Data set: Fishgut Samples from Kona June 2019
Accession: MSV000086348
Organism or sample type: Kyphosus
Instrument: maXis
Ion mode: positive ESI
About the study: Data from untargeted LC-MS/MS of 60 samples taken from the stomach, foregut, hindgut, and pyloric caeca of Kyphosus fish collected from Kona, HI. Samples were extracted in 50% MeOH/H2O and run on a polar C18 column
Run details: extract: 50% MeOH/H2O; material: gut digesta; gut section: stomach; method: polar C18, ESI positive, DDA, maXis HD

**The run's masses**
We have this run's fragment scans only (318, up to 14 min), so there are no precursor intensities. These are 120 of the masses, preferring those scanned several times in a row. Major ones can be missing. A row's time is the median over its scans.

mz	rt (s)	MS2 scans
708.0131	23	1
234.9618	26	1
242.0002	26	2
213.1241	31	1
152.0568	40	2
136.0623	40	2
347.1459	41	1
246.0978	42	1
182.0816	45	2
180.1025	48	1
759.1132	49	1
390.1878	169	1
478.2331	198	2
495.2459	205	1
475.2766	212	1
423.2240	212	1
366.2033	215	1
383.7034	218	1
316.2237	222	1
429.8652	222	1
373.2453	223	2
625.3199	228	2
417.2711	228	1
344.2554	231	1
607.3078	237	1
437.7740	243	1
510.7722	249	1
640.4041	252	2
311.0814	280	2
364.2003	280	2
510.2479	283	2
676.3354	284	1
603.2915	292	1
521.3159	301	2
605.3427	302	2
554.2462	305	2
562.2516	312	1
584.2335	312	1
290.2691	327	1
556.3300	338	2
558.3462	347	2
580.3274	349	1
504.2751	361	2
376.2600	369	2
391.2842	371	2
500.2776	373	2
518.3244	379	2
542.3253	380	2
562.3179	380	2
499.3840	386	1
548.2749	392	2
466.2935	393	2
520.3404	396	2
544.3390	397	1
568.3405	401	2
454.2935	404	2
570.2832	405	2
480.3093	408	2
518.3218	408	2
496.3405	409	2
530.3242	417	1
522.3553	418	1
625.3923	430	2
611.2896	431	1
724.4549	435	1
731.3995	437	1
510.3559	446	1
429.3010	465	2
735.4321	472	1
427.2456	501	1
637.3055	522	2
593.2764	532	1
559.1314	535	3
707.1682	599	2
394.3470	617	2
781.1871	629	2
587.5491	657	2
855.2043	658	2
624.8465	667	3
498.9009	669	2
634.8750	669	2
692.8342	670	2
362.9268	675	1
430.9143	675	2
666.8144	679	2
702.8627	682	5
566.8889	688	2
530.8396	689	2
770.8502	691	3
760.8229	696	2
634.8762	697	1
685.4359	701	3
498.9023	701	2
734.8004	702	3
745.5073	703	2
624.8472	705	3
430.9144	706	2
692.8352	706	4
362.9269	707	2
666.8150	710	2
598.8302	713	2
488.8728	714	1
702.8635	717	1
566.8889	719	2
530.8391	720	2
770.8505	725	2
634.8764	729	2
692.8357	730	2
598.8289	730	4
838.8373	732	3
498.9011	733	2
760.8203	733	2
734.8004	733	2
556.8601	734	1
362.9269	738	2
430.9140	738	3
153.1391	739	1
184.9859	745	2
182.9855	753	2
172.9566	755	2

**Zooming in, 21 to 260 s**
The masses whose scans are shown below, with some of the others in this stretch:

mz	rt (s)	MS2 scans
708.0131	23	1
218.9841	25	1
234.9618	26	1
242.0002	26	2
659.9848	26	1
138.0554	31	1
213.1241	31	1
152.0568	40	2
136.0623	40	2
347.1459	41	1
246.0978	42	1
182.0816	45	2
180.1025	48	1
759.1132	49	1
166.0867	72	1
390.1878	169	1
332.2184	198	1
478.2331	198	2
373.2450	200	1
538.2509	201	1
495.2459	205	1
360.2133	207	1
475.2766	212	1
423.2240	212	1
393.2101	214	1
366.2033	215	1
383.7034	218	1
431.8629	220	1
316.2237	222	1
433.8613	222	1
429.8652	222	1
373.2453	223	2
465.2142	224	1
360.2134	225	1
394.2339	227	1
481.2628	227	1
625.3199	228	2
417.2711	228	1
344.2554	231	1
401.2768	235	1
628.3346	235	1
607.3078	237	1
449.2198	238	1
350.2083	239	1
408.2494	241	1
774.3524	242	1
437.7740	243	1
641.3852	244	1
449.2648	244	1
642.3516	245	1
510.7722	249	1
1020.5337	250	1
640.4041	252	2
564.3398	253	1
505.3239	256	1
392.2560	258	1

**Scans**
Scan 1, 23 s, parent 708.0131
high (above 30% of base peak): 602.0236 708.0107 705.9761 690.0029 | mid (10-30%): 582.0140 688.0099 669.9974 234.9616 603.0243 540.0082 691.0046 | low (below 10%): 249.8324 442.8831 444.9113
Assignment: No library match. No confident formula. Losses from the precursor: H2O to 690.0029, HF to 688.0099.

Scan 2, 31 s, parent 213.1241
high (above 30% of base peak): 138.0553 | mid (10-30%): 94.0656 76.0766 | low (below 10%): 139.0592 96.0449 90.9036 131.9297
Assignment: Ion formula probably C10H17N2O3+. This scan alone may not settle the call. Estimated probability 0.69.
Assigned peaks: 138.0553 C7H8NO2+; 96.0449 C5H6NO+; 94.0656 C6H8N+; 76.0766 C3H10NO+

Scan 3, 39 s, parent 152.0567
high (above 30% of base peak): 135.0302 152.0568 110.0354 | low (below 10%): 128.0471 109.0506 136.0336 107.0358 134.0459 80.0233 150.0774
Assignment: Putatively guanine (C5H5N5O, [M+H]+): c12nc[nH]c1c(=O)nc(N)[nH]2.
Assigned peaks: 152.0568 C5H6N5O+ (precursor); 135.0302 C5H3N4O+; 134.0459 C5H4N5+; 110.0354 C4H4N3O+; 109.0506 C4H5N4+

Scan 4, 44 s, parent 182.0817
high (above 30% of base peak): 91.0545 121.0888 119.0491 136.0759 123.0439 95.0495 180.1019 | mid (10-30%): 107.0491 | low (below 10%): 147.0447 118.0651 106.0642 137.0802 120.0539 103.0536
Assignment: [M+H]+ of C9H11NO3. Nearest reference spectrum Tyrosine, NC(Cc1ccc(O)cc1)C(=O)O; the fit is partial, so an isomer is as likely. Ambiguous: 3-Hydroxyphenylalanine (NC(Cc1cccc(O)c1)C(=O)O) fits too.
Assigned peaks: 147.0447 C9H7O2+; 136.0759 C8H10NO+; 123.0439 C7H7O2+; 119.0491 C8H7O+; 118.0651 C8H8N+; 107.0491 C7H7O+; 103.0536 C8H7+; 95.0495 C6H7O+; 91.0545 C7H7+

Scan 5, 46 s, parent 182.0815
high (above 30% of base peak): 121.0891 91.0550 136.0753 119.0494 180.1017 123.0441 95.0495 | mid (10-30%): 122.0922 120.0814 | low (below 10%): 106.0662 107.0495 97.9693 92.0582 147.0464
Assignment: [M+H]+ of C9H11NO3, probably Tyrosine, NC(Cc1ccc(O)cc1)C(=O)O. Estimated probability 0.82.
Assigned peaks: 136.0753 C8H10NO+ tyrosine immonium; 123.0441 C7H7O2+; 121.0891 C8H11N+•; 120.0814 C8H10N+ phenylalanine immonium; 119.0494 C8H7O+; 107.0495 C7H7O+ hydroxybenzyl; 106.0662 C7H8N+; 95.0495 C6H7O+ (*c1ccc(O)cc1); 91.0550 C7H7+ benzyl/tropylium
Candidates for C9H11NO3 [M+H]+, with the chance of each: Tyrosine, NC(Cc1ccc(O)cc1)C(=O)O: 0.82; something else: 0.18

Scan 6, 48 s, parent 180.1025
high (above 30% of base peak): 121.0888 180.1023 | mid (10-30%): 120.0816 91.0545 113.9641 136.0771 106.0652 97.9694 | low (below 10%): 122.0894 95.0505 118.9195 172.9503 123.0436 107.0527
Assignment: Ion formula probably C10H14NO2+. This spectrum alone may not be enough to confirm it. Estimated probability 0.58.
Assigned peaks: 180.1023 C10H14NO2+ (precursor); 123.0436 C7H7O2+; 121.0888 C8H11N+•; 120.0816 C8H10N+; 106.0652 C7H8N+; 91.0545 C7H7+

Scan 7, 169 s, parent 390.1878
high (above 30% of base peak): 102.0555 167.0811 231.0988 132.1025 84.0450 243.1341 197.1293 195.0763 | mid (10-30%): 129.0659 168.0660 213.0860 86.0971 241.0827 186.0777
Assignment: Tentatively Glu-Glu-Ile, CCC(C)C(NC(=O)C(CCC(=O)O)NC(=O)C(N)CCC(=O)O)C(=O)O or a related isomer (C16H27N3O8, [M+H]+). Estimated probability 0.52.
Assigned peaks: 243.1341 C11H19N2O4+; 241.0827 C10H13N2O5+; 231.0988 C9H15N2O5+; 197.1293 C10H17N2O2+; 195.0763 C9H11N2O3+; 168.0660 C8H10NO3+; 167.0811 C8H11N2O2+; 132.1025 C6H14NO2+; 129.0659 C5H9N2O2+; 102.0555 C4H8NO2+; 86.0971 C5H12N+; 84.0450 C4H6NO+

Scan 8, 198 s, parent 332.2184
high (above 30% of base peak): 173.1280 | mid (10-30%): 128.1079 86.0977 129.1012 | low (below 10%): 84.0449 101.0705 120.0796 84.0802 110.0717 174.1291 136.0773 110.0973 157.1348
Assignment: C15H30N3O5+; most likely C15H29N3O5 as [M+H]+. No structure assigned. Estimated probability 0.97.
Assigned peaks: 173.1280 C8H17N2O2+; 157.1348 C8H17N2O+; 128.1079 C7H14NO+; 110.0973 C7H12N+; 110.0717 C5H8N3+; 101.0705 C4H9N2O+; 84.0802 C5H10N+; 84.0449 C4H6NO+
Candidates for C15H29N3O5 [M+H]+, with the chance of each: Thr-Val-Ile, CCC(C)C(NC(=O)C(NC(=O)C(N)C(C)O)C(C)C)C(=O)O: 0.19; Thr-Val-Leu, CC(C)CC(NC(=O)C(NC(=O)C(N)C(C)O)C(C)C)C(=O)O: 0.17; something else: 0.64

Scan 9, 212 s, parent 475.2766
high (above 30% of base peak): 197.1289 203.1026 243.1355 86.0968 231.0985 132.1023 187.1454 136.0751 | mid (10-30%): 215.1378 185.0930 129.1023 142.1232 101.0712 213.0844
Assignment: Ion formula probably C21H39N4O8+. Estimated probability 0.88.
Assigned peaks: 243.1355 C11H19N2O4+; 231.0985 C9H15N2O5+; 203.1026 C8H15N2O4+; 197.1289 C10H17N2O2+; 187.1454 C9H19N2O2+; 185.0930 C8H13N2O3+; 142.1232 C8H16NO+; 136.0751 C8H10NO+; 132.1023 C6H14NO2+; 129.1023 C6H13N2O+; 101.0712 C4H9N2O+; 86.0968 C5H12N+

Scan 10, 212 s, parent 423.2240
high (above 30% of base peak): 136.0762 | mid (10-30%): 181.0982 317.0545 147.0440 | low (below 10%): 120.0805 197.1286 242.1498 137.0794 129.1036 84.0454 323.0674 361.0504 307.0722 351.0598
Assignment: Tentatively Tyr-Gln-Leu, CC(C)CC(NC(=O)C(CCC(N)=O)NC(=O)C(N)Cc1ccc(O)cc1)C(=O)O or a related isomer (C20H30N4O6, [M+H]+). Estimated probability 0.52.
Assigned peaks: 242.1498 C11H20N3O3+; 197.1286 C10H17N2O2+; 181.0982 C9H13N2O2+; 147.0440 C9H7O2+; 136.0762 C8H10NO+; 120.0805 C8H10N+; 84.0454 C4H6NO+
Candidates for C20H30N4O6 [M+H]+, with the chance of each: Tyr-Gln-Leu, CC(C)CC(NC(=O)C(CCC(N)=O)NC(=O)C(N)Cc1ccc(O)cc1)C(=O)O: 0.34; Tyr-Gln-Ile, CCC(C)C(NC(=O)C(CCC(N)=O)NC(=O)C(N)Cc1ccc(O)cc1)C(=O)O: 0.11; something else: 0.55

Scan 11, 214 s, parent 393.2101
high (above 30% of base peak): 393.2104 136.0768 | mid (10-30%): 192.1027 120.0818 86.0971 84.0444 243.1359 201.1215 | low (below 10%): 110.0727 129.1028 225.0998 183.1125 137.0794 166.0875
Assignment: Ion formula probably C17H30N4NaO5+. Another ion of the same compound would help confirm this. Estimated probability 0.60.
Assigned peaks: 393.2104 C17H30N4NaO5+ (precursor); 243.1359 C14H20NaO2+; 225.0998 C11H15NO4+•; 201.1215 C7H18N2NaO3+; 192.1027 C11H14NO2+; 183.1125 C9H15N2O2+; 166.0875 C9H12NO2+; 136.0768 C8H10NO+; 129.1028 C6H13N2O+; 120.0818 C8H10N+; 86.0971 C5H12N+; 84.0444 C4H6NO+

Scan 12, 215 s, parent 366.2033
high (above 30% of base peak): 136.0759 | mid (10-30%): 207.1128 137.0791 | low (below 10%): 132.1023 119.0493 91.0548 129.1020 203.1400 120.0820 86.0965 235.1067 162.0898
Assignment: Tentatively Ala-Tyr-Leu, CC(C)CC(NC(=O)C(Cc1ccc(O)cc1)NC(=O)C(C)N)C(=O)O or a related isomer (C18H27N3O5, [M+H]+). Estimated probability 0.52.
Assigned peaks: 207.1128 C11H15N2O2+; 203.1400 C9H19N2O3+; 136.0759 C8H10NO+; 132.1023 C6H14NO2+; 129.1020 C6H13N2O+; 119.0493 C8H7O+; 91.0548 C7H7+

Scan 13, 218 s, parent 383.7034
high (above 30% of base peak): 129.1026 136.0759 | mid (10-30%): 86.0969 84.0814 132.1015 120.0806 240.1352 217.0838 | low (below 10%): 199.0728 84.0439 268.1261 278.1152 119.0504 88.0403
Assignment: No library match. No confident formula. Small ions: 136.0759 C8H10NO+, 129.1026 C6H13N2O+, 120.0806 C8H10N+, 88.0403 C3H6NO2+, 86.0969 C5H12N+, 84.0814 C5H10N+, 84.0439 C4H6NO+. Commonly read as 136.0759 (tyrosine immonium), 120.0806 (phenylalanine immonium), 86.0969 (leucine or isoleucine immonium), though other structures fit.

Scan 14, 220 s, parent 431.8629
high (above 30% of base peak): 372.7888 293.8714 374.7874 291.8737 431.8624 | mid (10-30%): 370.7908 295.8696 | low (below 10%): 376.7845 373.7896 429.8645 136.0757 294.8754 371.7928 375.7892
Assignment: Reads as inorganic or metal-containing ion. Estimated probability 0.80.

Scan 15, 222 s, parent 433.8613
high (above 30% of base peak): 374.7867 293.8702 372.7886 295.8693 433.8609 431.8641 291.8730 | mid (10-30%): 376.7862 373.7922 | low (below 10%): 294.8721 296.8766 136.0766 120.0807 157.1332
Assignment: Reads as inorganic or metal-containing ion. Estimated probability 0.80.

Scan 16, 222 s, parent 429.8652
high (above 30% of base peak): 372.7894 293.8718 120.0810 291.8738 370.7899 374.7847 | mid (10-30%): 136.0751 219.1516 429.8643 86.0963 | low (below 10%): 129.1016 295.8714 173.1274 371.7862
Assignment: Reads as inorganic or metal-containing ion. Estimated probability 0.80.

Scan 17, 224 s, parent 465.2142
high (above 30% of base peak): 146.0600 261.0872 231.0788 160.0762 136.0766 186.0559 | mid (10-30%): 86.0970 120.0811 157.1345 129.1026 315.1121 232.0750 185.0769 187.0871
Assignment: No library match. Tentative formulas, best first: C25H29N4O5+, score 0.31. Small ions: 157.1345 C8H17N2O+, 136.0766 C8H10NO+, 129.1026 C6H13N2O+, 120.0811 C8H10N+, 86.0970 C5H12N+. Commonly read as 136.0766 (tyrosine immonium), 120.0811 (phenylalanine immonium), 86.0970 (leucine or isoleucine immonium), though other structures fit.

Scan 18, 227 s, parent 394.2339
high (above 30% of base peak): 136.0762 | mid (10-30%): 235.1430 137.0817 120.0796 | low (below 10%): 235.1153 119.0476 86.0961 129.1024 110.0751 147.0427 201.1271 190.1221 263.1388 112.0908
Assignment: C20H32N3O5+; most likely C20H31N3O5 as [M+H]+. No structure assigned. Estimated probability 0.97.
Assigned peaks: 201.1271 C14H17O+; 190.1221 C12H16NO+; 136.0762 C8H10NO+; 129.1024 C6H13N2O+; 86.0961 C5H12N+
Candidates for C20H31N3O5 [M+H]+, with the chance of each: Tyr-Val-Ile, CCC(C)C(NC(=O)C(NC(=O)C(N)Cc1ccc(O)cc1)C(C)C)C(=O)O: 0.08; Tyr-Val-Leu, CC(C)CC(NC(=O)C(NC(=O)C(N)Cc1ccc(O)cc1)C(C)C)C(=O)O: 0.07; something else: 0.85

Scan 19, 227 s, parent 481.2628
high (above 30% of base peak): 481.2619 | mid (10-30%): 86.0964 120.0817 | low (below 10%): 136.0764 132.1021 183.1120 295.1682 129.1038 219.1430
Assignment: Ion formula probably C21H38N4NaO7+. Another ion of the same compound would help confirm this. Estimated probability 0.64.
Assigned peaks: 481.2619 C21H38N4NaO7+ (precursor); 136.0764 C8H10NO+; 132.1021 C6H14NO2+; 120.0817 C8H10N+; 86.0964 C5H12N+

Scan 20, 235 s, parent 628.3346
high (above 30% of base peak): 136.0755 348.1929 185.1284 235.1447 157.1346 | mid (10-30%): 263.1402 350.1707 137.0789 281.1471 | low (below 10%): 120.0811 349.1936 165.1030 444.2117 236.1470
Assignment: Ion formula probably C32H46N5O8+. Estimated probability 0.86.
Assigned peaks: 350.1707 C17H24N3O5+; 348.1929 C18H26N3O4+; 263.1402 C14H19N2O3+; 235.1447 C13H19N2O2+; 185.1284 C9H17N2O2+; 165.1030 C9H13N2O+; 157.1346 C8H17N2O+; 136.0755 C8H10NO+; 120.0811 C8H10N+

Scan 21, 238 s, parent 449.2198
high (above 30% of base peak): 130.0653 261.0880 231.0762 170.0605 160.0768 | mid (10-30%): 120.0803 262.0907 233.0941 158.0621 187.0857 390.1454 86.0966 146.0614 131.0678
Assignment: Ion formula probably C25H29N4O4+. Estimated probability 0.58.
Assigned peaks: 390.1454 C22H20N3O4+; 261.0880 C13H13N2O4+; 233.0941 C15H11N3+•; 231.0762 C12H11N2O3+; 170.0605 C11H8NO+; 160.0768 C10H10NO+; 130.0653 C9H8N+; 120.0803 C8H10N+; 86.0966 C5H12N+
Candidates for C25H28N4O4 [M+H]+, with the chance of each: C[N+](C)(C)C(Cc1c[nH]c2c(O)cccc12)C(=O)NC(Cc1c[nH]c2ccccc12)C(=O)[O-]: 0.17; C[N+](C)(C)C(Cc1c[nH]c2c(O)cccc12)C(=O)NC(Cc1cc2ccccc2[nH]1)C(=O)[O-]: 0.06; something else: 0.77

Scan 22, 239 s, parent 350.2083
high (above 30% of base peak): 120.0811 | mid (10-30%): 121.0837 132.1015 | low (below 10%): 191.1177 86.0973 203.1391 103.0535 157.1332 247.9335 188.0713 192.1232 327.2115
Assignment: C18H28N3O4+; most likely C18H27N3O4 as [M+H]+. No structure assigned. Estimated probability 0.99.
Assigned peaks: 203.1391 C9H19N2O3+; 191.1177 C11H15N2O+; 132.1015 C6H14NO2+; 120.0811 C8H10N+; 86.0973 C5H12N+
Candidates for C18H27N3O4 [M+H]+, with the chance of each: Phe-Ala-Ile, CCC(C)C(NC(=O)C(C)NC(=O)C(N)Cc1ccccc1)C(=O)O: 0.10; Ala-Phe-Leu, CC(C)CC(NC(=O)C(Cc1ccccc1)NC(=O)C(C)N)C(=O)O: 0.05; something else: 0.85

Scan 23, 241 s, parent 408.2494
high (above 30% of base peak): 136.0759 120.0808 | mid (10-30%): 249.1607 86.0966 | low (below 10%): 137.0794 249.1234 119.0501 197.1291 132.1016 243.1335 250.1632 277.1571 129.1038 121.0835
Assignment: C21H34N3O5+; most likely C21H33N3O5 as [M+H]+. No structure assigned. Estimated probability 0.97.
Assigned peaks: 249.1607 C14H21N2O2+; 249.1234 C13H17N2O3+; 197.1291 C10H17N2O2+; 136.0759 C8H10NO+; 120.0808 C8H10N+; 119.0501 C8H7O+; 86.0966 C5H12N+
Candidates for C21H33N3O5 [M+H]+, with the chance of each: Tyr-Leu-Leu, CC(C)CC(NC(=O)C(CC(C)C)NC(=O)C(N)Cc1ccc(O)cc1)C(=O)O: 0.07; Neurotensin 11-13, CCC(C)C(NC(=O)C(N)Cc1ccc(O)cc1)C(=O)NC(CC(C)C)C(=O)O: 0.04; something else: 0.89

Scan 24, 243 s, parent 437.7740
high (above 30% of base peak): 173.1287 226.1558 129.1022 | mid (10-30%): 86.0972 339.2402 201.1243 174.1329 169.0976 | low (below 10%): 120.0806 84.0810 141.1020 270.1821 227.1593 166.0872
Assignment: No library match. No confident formula. Small ions: 169.0976 C8H13N2O2+, 166.0872 C9H12NO2+, 120.0806 C8H10N+, 86.0972 C5H12N+, 84.0810 C5H10N+. Commonly read as 86.0972 (leucine or isoleucine immonium), though other structures fit.

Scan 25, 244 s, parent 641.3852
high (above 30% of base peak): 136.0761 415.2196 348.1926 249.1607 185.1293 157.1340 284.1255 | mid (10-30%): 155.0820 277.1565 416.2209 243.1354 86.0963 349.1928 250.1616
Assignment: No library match. No confident formula. Small ions: 157.1340 C8H17N2O+, 155.0820 C7H11N2O2+, 136.0761 C8H10NO+, 86.0963 C5H12N+. Commonly read as 136.0761 (tyrosine immonium), though other structures fit.

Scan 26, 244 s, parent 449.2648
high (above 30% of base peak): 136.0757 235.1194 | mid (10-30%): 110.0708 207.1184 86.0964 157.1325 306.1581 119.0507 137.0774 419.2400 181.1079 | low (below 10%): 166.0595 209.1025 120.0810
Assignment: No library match. No confident formula. Small ions: 120.0810 C8H10N+, 110.0708 C5H8N3+, 86.0964 C5H12N+. Commonly read as 110.0708 (histidine immonium), 86.0964 (leucine or isoleucine immonium), though other structures fit.

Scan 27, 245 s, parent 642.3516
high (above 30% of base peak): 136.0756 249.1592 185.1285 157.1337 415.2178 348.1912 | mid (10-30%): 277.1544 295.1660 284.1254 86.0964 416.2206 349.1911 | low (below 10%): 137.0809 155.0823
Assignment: Ion formula probably C33H48N5O8+. Estimated probability 0.80.
Assigned peaks: 415.2178 C18H31N4O7+; 349.1911 C22H25N2O2+; 348.1912 C18H26N3O4+; 295.1660 C15H23N2O4+; 284.1254 C12H18N3O5+; 277.1544 C15H21N2O3+; 185.1285 C9H17N2O2+; 157.1337 C8H17N2O+; 155.0823 C7H11N2O2+; 136.0756 C8H10NO+; 86.0964 C5H12N+

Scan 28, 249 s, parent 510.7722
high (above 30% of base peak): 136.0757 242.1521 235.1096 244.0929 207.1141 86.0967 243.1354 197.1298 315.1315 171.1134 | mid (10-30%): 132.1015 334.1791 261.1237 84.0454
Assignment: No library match. No confident formula. Small ions: 171.1134 C8H15N2O2+, 86.0967 C5H12N+.

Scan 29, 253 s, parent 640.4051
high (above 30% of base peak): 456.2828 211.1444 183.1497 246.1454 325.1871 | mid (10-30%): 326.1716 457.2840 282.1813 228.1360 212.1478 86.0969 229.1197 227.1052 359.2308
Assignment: C30H54N7O8+; most likely C30H53N7O8 as [M+H]+. No structure assigned. Estimated probability 0.95.
Assigned peaks: 456.2828 C21H38N5O6+; 282.1813 C14H24N3O3+; 227.1052 C11H11N6+; 211.1444 C11H19N2O2+; 183.1497 C10H19N2O+; 86.0969 C5H12N+

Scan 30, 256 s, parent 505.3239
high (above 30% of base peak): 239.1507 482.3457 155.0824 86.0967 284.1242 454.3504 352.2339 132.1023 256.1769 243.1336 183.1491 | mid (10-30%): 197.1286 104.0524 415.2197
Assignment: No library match. No confident formula. Small ions: 132.1023 C6H14NO2+, 86.0967 C5H12N+. Commonly read as 86.0967 (leucine or isoleucine immonium), though other structures fit.

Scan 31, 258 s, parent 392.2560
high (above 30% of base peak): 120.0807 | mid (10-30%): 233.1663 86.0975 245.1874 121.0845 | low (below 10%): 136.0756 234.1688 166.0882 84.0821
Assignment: Tentatively Phe-Leu-Ile, CCC(C)C(NC(=O)C(CC(C)C)NC(=O)C(N)Cc1ccccc1)C(=O)O or a related isomer (C21H33N3O4, [M+H]+). Estimated probability 0.52.
Assigned peaks: 245.1874 C12H25N2O3+; 233.1663 C14H21N2O+; 136.0756 C8H10NO+; 120.0807 C8H10N+; 86.0975 C5H12N+

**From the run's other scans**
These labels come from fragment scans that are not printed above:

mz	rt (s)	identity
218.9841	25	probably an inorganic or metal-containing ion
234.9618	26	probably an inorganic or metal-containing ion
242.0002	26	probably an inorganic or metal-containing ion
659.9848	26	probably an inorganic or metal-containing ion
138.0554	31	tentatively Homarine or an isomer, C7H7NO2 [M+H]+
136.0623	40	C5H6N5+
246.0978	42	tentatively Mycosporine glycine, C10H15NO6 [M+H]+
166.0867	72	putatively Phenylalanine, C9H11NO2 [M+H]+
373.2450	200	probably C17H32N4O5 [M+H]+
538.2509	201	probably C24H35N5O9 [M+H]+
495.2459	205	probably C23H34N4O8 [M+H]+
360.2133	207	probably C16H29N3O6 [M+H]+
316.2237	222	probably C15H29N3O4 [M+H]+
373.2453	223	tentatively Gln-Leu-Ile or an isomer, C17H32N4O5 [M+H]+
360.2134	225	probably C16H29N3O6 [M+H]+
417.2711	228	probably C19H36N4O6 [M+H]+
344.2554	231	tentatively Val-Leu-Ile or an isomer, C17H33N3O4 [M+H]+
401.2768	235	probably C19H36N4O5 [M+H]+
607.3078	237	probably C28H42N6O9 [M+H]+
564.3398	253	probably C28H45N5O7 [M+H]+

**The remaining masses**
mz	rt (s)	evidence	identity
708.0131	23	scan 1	unknown
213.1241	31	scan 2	tentatively C10H17N2O3+
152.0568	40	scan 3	putatively guanine, C5H5N5O [M+H]+
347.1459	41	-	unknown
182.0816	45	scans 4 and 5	likely Tyrosine, C9H11NO3 [M+H]+
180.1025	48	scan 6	tentatively C10H14NO2+
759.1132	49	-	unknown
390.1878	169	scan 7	tentatively Glu-Glu-Ile or an isomer, C16H27N3O8 [M+H]+
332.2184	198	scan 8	probably C15H29N3O5 [M+H]+
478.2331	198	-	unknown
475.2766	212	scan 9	tentatively C21H39N4O8+
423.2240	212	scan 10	tentatively Tyr-Gln-Leu or an isomer, C20H30N4O6 [M+H]+
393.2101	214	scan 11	tentatively C17H30N4NaO5+
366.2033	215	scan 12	tentatively Ala-Tyr-Leu or an isomer, C18H27N3O5 [M+H]+
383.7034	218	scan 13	unknown
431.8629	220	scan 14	probably an inorganic or metal-containing ion
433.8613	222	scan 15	probably an inorganic or metal-containing ion
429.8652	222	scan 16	probably an inorganic or metal-containing ion
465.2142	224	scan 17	unknown
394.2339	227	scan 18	probably C20H31N3O5 [M+H]+
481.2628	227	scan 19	tentatively C21H38N4NaO7+
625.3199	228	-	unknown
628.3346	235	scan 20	tentatively C32H46N5O8+
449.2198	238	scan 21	tentatively C25H29N4O4+
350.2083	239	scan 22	probably C18H27N3O4 [M+H]+
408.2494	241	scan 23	probably C21H33N3O5 [M+H]+
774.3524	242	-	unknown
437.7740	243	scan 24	unknown
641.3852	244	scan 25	unknown
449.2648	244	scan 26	unknown
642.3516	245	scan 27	tentatively C33H48N5O8+
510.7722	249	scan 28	unknown
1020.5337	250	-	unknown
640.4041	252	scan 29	probably C30H53N7O8 [M+H]+
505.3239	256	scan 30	unknown
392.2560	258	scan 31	tentatively Phe-Leu-Ile or an isomer, C21H33N3O4 [M+H]+